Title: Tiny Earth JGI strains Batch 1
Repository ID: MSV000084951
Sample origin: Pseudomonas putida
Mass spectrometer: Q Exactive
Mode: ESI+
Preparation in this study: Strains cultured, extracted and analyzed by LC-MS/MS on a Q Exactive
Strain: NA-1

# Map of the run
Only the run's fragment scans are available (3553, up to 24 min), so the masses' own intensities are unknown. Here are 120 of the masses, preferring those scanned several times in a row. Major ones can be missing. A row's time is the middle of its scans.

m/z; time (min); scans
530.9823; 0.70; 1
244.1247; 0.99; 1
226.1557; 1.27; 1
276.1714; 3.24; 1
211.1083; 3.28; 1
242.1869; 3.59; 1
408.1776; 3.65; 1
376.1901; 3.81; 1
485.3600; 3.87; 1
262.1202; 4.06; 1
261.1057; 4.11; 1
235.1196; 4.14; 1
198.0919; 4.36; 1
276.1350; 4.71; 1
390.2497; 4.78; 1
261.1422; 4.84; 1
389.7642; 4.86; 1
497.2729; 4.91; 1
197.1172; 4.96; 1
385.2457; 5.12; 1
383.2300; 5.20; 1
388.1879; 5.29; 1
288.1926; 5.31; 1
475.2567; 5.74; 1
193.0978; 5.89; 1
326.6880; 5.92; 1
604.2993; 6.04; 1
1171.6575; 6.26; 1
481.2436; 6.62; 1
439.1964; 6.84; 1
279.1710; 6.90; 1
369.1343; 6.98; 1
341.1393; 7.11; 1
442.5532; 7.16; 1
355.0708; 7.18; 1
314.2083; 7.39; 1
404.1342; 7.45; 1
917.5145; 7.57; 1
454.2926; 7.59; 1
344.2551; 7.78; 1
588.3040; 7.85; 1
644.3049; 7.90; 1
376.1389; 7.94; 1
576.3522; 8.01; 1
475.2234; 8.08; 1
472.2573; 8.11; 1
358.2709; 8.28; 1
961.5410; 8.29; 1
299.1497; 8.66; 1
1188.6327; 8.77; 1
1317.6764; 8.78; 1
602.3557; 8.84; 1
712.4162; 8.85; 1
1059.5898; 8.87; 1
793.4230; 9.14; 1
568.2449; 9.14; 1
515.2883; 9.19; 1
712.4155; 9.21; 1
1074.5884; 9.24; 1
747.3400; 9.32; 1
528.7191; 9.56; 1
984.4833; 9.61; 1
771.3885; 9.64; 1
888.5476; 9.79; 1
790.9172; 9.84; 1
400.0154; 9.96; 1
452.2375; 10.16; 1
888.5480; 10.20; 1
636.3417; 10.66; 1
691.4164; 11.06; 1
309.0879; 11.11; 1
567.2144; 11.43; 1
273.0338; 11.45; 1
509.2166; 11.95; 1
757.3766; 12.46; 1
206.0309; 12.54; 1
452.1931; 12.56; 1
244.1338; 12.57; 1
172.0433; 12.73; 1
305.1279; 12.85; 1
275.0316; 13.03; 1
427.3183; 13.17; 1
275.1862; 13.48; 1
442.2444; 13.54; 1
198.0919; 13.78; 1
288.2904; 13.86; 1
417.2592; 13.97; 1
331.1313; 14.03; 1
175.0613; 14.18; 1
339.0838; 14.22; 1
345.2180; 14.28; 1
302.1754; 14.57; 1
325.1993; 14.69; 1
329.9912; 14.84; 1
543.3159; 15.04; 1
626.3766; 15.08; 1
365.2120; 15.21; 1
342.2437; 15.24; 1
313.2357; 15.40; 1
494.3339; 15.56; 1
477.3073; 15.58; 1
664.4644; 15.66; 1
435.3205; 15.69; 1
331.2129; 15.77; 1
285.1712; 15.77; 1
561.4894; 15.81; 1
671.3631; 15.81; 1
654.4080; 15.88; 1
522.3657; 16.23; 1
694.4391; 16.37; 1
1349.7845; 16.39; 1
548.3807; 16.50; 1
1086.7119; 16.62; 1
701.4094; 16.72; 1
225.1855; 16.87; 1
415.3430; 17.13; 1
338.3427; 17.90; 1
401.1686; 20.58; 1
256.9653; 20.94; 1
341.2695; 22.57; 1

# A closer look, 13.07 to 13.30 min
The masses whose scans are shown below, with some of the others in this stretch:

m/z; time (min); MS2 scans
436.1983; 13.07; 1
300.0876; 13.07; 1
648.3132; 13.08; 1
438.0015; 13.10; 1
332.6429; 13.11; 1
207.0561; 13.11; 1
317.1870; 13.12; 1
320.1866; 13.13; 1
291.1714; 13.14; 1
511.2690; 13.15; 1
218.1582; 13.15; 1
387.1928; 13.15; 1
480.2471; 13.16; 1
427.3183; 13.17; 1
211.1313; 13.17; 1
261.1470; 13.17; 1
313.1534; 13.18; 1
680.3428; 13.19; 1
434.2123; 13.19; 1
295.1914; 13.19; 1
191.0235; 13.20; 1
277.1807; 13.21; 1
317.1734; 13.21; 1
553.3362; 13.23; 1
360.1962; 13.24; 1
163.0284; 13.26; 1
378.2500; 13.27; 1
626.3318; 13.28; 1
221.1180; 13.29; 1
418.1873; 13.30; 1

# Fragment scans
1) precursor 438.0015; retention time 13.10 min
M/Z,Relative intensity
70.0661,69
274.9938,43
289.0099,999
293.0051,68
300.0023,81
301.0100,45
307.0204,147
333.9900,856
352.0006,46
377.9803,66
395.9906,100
Precursor loses C2H2O to 395.9906. Formula: undetermined. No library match.

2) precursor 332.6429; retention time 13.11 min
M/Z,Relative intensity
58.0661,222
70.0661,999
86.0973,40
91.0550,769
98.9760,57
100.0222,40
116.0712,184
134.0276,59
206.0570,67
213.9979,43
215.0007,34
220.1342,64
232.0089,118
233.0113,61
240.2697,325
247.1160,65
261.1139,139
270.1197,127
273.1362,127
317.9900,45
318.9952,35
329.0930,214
Small ions: 116.0712 C5H10NO2+, 91.0550 C7H7+. Formula: undetermined. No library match.

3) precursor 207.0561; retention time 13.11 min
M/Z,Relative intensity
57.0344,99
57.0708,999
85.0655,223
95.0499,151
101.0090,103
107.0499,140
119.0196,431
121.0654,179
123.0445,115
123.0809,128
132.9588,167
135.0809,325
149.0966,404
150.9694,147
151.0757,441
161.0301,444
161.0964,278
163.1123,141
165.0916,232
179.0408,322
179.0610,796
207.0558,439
Precursor loses CO to 179.0610. Small ions: 121.0654 C8H9O+, 107.0499 C7H7O+, 95.0499 C6H7O+. Formula: undetermined. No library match.

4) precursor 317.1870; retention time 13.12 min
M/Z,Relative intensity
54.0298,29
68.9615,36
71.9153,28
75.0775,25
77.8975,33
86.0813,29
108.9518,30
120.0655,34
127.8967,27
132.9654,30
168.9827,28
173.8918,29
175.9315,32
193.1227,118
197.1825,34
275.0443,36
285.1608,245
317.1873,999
Likely Amquinate, CCCc1cc2c(O)c(C(=O)OC)cnc2cc1N(CC)CC (C18H24N2O3, [M+H]+).

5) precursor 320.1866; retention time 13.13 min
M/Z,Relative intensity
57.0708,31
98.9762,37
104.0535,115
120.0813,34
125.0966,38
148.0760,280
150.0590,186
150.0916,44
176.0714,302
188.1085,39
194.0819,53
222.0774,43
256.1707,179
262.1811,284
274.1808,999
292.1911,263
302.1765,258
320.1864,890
Composition C18H26NO4+; not identified further.
Fragment ions:
320.1864 = precursor
302.1765 = C18H24NO3+
292.1911 = C17H26NO3+
274.1808 = C17H24NO2+
262.1811 = C16H24NO2+
256.1707 = C17H22NO+
222.0774 = C11H12NO4+
194.0819 = C10H12NO3+
176.0714 = C10H10NO2+
150.0916 = C9H12NO+
148.0760 = C9H10NO+

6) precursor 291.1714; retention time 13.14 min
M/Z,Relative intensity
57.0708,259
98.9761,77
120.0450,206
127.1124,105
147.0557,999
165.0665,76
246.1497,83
C16H23N2O3+; most likely C16H22N2O3 as [M+H]+. No structure assigned.
Fragment ions:
246.1497 = C15H20NO2+
165.0665 = C8H9N2O2+
147.0557 = C8H7N2O+
127.1124 = C8H15O+
120.0450 = C7H6NO+
57.0708 = C4H9+

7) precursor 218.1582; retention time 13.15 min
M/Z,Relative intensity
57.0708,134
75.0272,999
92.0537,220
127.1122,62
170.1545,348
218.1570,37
C11H24NOS+; most likely C11H23NOS as [M+H]+. No structure assigned.
Possible structures for C11H23NOS [M+H]+ (probability):
CCCCCCCC(=O)NCCSC (in silico) 0.23
other 0.77
Fragment ions:
218.1570 = precursor
170.1545 = C10H20NO+
127.1122 = C8H15O+
92.0537 = C3H10NS+
75.0272 = C3H7S+
57.0708 = C4H9+

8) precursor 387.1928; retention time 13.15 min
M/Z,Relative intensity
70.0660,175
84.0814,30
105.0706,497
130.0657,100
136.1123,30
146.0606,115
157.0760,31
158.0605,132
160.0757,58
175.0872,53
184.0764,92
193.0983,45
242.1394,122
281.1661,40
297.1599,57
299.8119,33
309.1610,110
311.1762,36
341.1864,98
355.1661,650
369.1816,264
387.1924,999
C21H27N2O5+; most likely C21H26N2O5 as [M+H]+. No structure assigned.
Fragment ions:
387.1924 = precursor
369.1816 = C21H25N2O4+
355.1661 = C20H23N2O4+
341.1864 = C20H25N2O3+
311.1762 = C19H23N2O2+
309.1610 = C19H21N2O2+
281.1661 = C18H21N2O+
242.1394 = C12H20NO4+
193.0983 = C10H13N2O2+
184.0764 = C12H10NO+
175.0872 = C10H11N2O+
160.0757 = C10H10NO+
158.0605 = C10H8NO+
157.0760 = C10H9N2+
146.0606 = C9H8NO+
136.1123 = C9H14N+
130.0657 = C9H8N+
105.0706 = C8H9+
84.0814 = C5H10N+
70.0660 = C4H8N+

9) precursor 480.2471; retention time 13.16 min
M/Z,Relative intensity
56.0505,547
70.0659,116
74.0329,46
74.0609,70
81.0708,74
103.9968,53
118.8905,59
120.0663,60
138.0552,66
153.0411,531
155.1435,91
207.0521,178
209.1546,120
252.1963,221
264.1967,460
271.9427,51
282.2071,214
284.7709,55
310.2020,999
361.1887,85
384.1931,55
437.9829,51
Small ions: 155.1435 C10H19O+, 138.0552 C7H8NO2+, 120.0663 C4H10NO3+, 74.0609 C3H8NO+, 70.0659 C4H8N+. Formula: undetermined. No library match.

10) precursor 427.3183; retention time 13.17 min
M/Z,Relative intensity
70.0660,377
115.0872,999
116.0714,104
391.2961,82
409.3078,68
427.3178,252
C23H43N2O5+; most likely C23H42N2O5 as [M+H]+. No structure assigned.
Fragment ions:
427.3178 = precursor
409.3078 = C23H41N2O4+
391.2961 = C23H39N2O3+
116.0714 = C5H10NO2+
115.0872 = C5H11N2O+
70.0660 = C4H8N+

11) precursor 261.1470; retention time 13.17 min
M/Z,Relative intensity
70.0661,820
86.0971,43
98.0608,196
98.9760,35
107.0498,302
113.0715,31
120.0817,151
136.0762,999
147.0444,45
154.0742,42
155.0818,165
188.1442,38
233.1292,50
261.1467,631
Small ions: 107.0498 C7H7O+, 98.0608 C5H8NO+. Formula: undetermined. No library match.

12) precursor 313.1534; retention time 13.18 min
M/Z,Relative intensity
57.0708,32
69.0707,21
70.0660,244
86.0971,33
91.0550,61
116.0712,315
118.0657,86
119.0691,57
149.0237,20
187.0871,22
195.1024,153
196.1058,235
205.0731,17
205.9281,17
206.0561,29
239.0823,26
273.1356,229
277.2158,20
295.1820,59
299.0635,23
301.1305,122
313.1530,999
Comes out with scan 6, and the two masses fit one molecule, C16H22N2O3, as [M+H]+ there and [M+Na]+ here. That would make the ion C16H22N2NaO3+.
Fragment ions:
313.1530 = precursor
273.1356 = C14H20NNaO3+•
195.1024 = C11H15O3+
187.0871 = C11H11N2O+
149.0237 = C8H5O3+
118.0657 = C8H8N+
116.0712 = C5H10NO2+
91.0550 = C7H7+
86.0971 = C5H12N+
70.0660 = C4H8N+
69.0707 = C5H9+
57.0708 = C4H9+

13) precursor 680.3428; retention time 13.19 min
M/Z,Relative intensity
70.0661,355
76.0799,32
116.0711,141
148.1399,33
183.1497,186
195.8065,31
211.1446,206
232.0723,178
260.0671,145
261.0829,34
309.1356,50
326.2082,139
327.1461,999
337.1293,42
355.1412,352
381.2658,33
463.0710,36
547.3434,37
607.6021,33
Tentative composition C34H46N7O8+.
Fragment ions:
337.1293 = C17H21O7+
326.2082 = C16H28N3O4+
260.0671 = C12H10N3O4+
232.0723 = C11H10N3O3+
211.1446 = C11H19N2O2+
183.1497 = C10H19N2O+
116.0711 = C5H10NO2+
70.0661 = C4H8N+

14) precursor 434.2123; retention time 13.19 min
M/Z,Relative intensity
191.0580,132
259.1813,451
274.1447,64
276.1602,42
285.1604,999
Candidate ion formulas, none certain: C22H32N3O4S+, score 0.85. Top candidate: [M+H]+ of C22H31N3O4S. Under C22H32N3O4S+: peaks explained: 285.1604 C17H21N2O2+, 276.1602 C16H22NO3+, 274.1447 C16H20NO3+, 259.1813 C16H23N2O+. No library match.

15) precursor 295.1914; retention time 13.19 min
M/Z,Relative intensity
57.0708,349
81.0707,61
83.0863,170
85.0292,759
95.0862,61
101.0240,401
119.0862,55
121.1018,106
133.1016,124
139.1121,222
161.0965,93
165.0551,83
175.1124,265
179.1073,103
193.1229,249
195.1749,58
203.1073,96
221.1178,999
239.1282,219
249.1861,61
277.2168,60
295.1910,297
Composition C17H27O4+; not identified further.
Fragment ions:
295.1910 = precursor
249.1861 = C16H25O2+
239.1282 = C13H19O4+
221.1178 = C13H17O3+
195.1749 = C13H23O+
193.1229 = C12H17O2+
179.1073 = C11H15O2+
175.1124 = C12H15O+
165.0551 = C9H9O3+
161.0965 = C11H13O+
139.1121 = C9H15O+
133.1016 = C10H13+
121.1018 = C9H13+
119.0862 = C9H11+
101.0240 = C4H5O3+
95.0862 = C7H11+
85.0292 = C4H5O2+
83.0863 = C6H11+
81.0707 = C6H9+
57.0708 = C4H9+

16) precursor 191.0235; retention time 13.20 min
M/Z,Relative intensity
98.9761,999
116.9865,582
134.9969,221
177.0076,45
Probably not a sample metabolite as such: calcium adduct ion, CaC5H11O5+.

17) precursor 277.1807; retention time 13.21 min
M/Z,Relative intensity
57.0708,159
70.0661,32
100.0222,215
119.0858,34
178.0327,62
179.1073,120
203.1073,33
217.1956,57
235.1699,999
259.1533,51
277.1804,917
C17H25O3+; most likely C17H24O3 as [M+H]+. No structure assigned.
Possible structures for C17H24O3 [M+H]+ (probability):
(2,6-ditert-butyl-4-formylphenyl) acetate, CC(=O)Oc1c(C(C)(C)C)cc(C=O)cc1C(C)(C)C 0.20
(2,4-ditert-butyl-6-formylphenyl) acetate, CC(=O)Oc1c(C=O)cc(C(C)(C)C)cc1C(C)(C)C 0.05
(3,6-ditert-butyl-2-formylphenyl) acetate, CC(=O)Oc1c(C(C)(C)C)ccc(C(C)(C)C)c1C=O 0.03
CC(=O)OC=C1C=C(C(C)(C)C)C(=O)C(C(C)(C)C)=C1 0.03
other 0.69
Fragment ions:
277.1804 = precursor
235.1699 = C15H23O2+
179.1073 = C11H15O2+
57.0708 = C4H9+

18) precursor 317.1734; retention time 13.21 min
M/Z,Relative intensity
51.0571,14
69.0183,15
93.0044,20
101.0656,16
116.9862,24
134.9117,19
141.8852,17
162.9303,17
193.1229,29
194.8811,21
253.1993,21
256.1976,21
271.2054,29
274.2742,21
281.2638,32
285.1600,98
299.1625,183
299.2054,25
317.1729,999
Tentative composition C17H26NaO4+.

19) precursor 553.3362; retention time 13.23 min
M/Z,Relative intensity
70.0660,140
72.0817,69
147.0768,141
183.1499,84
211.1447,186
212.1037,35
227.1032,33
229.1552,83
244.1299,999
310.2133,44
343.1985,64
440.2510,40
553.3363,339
[M+H]+ of C26H44N6O7; a weak lead is CC(C)CC(N)C(=O)N1CCCC1C(=O)NC(C(=O)N1CCCC1C(=O)NC(CCC(N)=O)C(=O)O)C(C)C or something close to it.
Possible structures for C26H44N6O7 [M+H]+ (probability):
CC(C)CC(N)C(=O)N1CCCC1C(=O)NC(C(=O)N1CCCC1C(=O)NC(CCC(N)=O)C(=O)O)C(C)C 0.33
other 0.67
Fragment ions:
553.3363 = precursor
440.2510 = C20H34N5O6+
343.1985 = C15H27N4O5+
310.2133 = C16H28N3O3+
244.1299 = C10H18N3O4+
229.1552 = C11H21N2O3+
211.1447 = C11H19N2O2+
183.1499 = C10H19N2O+
147.0768 = C5H11N2O3+
72.0817 = C4H10N+
70.0660 = C4H8N+

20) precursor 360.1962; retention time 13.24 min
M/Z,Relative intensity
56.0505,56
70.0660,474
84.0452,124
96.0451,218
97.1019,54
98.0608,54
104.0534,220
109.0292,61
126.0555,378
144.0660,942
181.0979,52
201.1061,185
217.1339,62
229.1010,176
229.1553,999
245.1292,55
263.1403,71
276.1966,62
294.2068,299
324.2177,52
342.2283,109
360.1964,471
C16H30N3O4S+; most likely C16H29N3O4S as [M+H]+. No structure assigned. Class: Carboxylic acids and derivatives.
Possible structures for C16H29N3O4S [M+H]+ (probability):
Met-Pro-Ile, CCC(C)C(NC(=O)C1CCCN1C(=O)C(N)CCSC)C(=O)O 0.36
Met-Pro-Leu, CSCCC(N)C(=O)N1CCCC1C(=O)NC(CC(C)C)C(=O)O 0.10
Pro-Met-Ile, CCC(C)C(NC(=O)C(CCSC)NC(=O)C1CCCN1)C(=O)O 0.07
other 0.47
Fragment ions:
360.1964 = precursor
263.1403 = C14H19N2O3+
245.1292 = C14H17N2O2+
229.1553 = C11H21N2O3+
229.1010 = C10H17N2O2S+
217.1339 = C13H17N2O+
201.1061 = C9H17N2OS+
181.0979 = C9H13N2O2+
144.0660 = C6H10NO3+
126.0555 = C6H8NO2+
109.0292 = C6H5O2+
104.0534 = C4H10NS+
98.0608 = C5H8NO+
97.1019 = C7H13+
96.0451 = C5H6NO+
84.0452 = C4H6NO+
70.0660 = C4H8N+
56.0505 = C3H6N+

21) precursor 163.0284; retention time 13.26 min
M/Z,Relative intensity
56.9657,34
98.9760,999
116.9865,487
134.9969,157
Likely inorganic or metal-containing ion.

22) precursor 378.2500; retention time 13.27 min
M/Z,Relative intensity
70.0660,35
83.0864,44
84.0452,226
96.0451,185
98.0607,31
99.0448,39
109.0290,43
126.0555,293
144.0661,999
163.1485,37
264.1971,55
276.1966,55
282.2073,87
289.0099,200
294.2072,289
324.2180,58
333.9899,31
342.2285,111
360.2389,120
C18H36NO7+; most likely C18H35NO7 as [M+H]+. No structure assigned.
Possible structures for C18H35NO7 [M+H]+ (probability):
CCCCCCCCCC(O)CC(=O)NC1C(O)OC(CO)C(O)C1O (in silico) 0.15
CCCCCCCCCC(O)CC(=O)NC(C=O)C(O)C(O)C(O)CO 0.09
CCCCCCCCCCC(O)C(=O)NC1C(O)OC(CO)C(O)C1O (in silico) 0.03
other 0.73
Fragment ions:
360.2389 = C18H34NO6+
342.2285 = C18H32NO5+
324.2180 = C18H30NO4+
294.2072 = C17H28NO3+
282.2073 = C16H28NO3+
276.1966 = C17H26NO2+
264.1971 = C16H26NO2+
144.0661 = C6H10NO3+
126.0555 = C6H8NO2+
109.0290 = C6H5O2+
96.0451 = C5H6NO+
84.0452 = C4H6NO+
83.0864 = C6H11+

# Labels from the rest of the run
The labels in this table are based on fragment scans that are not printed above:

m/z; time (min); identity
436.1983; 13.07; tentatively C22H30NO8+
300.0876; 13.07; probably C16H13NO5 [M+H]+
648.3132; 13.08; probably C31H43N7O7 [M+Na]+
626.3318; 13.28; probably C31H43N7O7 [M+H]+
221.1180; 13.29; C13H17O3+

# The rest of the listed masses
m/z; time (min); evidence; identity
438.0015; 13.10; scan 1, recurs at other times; unknown (perhaps background, or a peak's tail)
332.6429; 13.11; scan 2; unknown
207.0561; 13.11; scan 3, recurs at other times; unknown (perhaps background, or a peak's tail)
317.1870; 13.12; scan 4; likely Amquinate, C18H24N2O3 [M+H]+
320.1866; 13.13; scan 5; C18H26NO4+
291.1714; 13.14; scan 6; probably C16H22N2O3 [M+H]+
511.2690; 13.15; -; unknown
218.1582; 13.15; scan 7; probably C11H23NOS [M+H]+
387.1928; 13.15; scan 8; probably C21H26N2O5 [M+H]+
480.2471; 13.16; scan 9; unknown
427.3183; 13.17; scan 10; probably C23H42N2O5 [M+H]+
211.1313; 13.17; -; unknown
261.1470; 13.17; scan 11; unknown
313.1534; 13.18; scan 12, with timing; probably [M+Na]+ of the molecule that gives 291.1714 (C16H22N2O3)
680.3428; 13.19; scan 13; tentatively C34H46N7O8+
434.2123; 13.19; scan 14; unknown
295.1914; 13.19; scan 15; C17H27O4+
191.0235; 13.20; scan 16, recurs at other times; probably a calcium adduct ion (perhaps background, or a peak's tail)
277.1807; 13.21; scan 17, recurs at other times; probably C17H24O3 [M+H]+ (perhaps background, or a peak's tail)
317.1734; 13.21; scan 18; tentatively C17H26NaO4+
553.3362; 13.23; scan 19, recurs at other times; tentatively CC(C)CC(N)C(=O)N1CCCC1C(=O)NC(C(=O)N1CCCC1C(=O)NC(CCC(N)=O)C(=O)O)C(C)C or an isomer, C26H44N6O7 [M+H]+ (perhaps background, or a peak's tail)
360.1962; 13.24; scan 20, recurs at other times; probably C16H29N3O4S [M+H]+ (perhaps background, or a peak's tail)
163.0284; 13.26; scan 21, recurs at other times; probably an inorganic or metal-containing ion (perhaps background, or a peak's tail)
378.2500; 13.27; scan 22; probably C18H35NO7 [M+H]+
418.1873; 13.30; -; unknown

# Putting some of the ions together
- At 13.14 min, 2 masses probably come from one molecule, C16H22N2O3: 291.1714 [M+H]+ and 313.1534 [M+Na]+.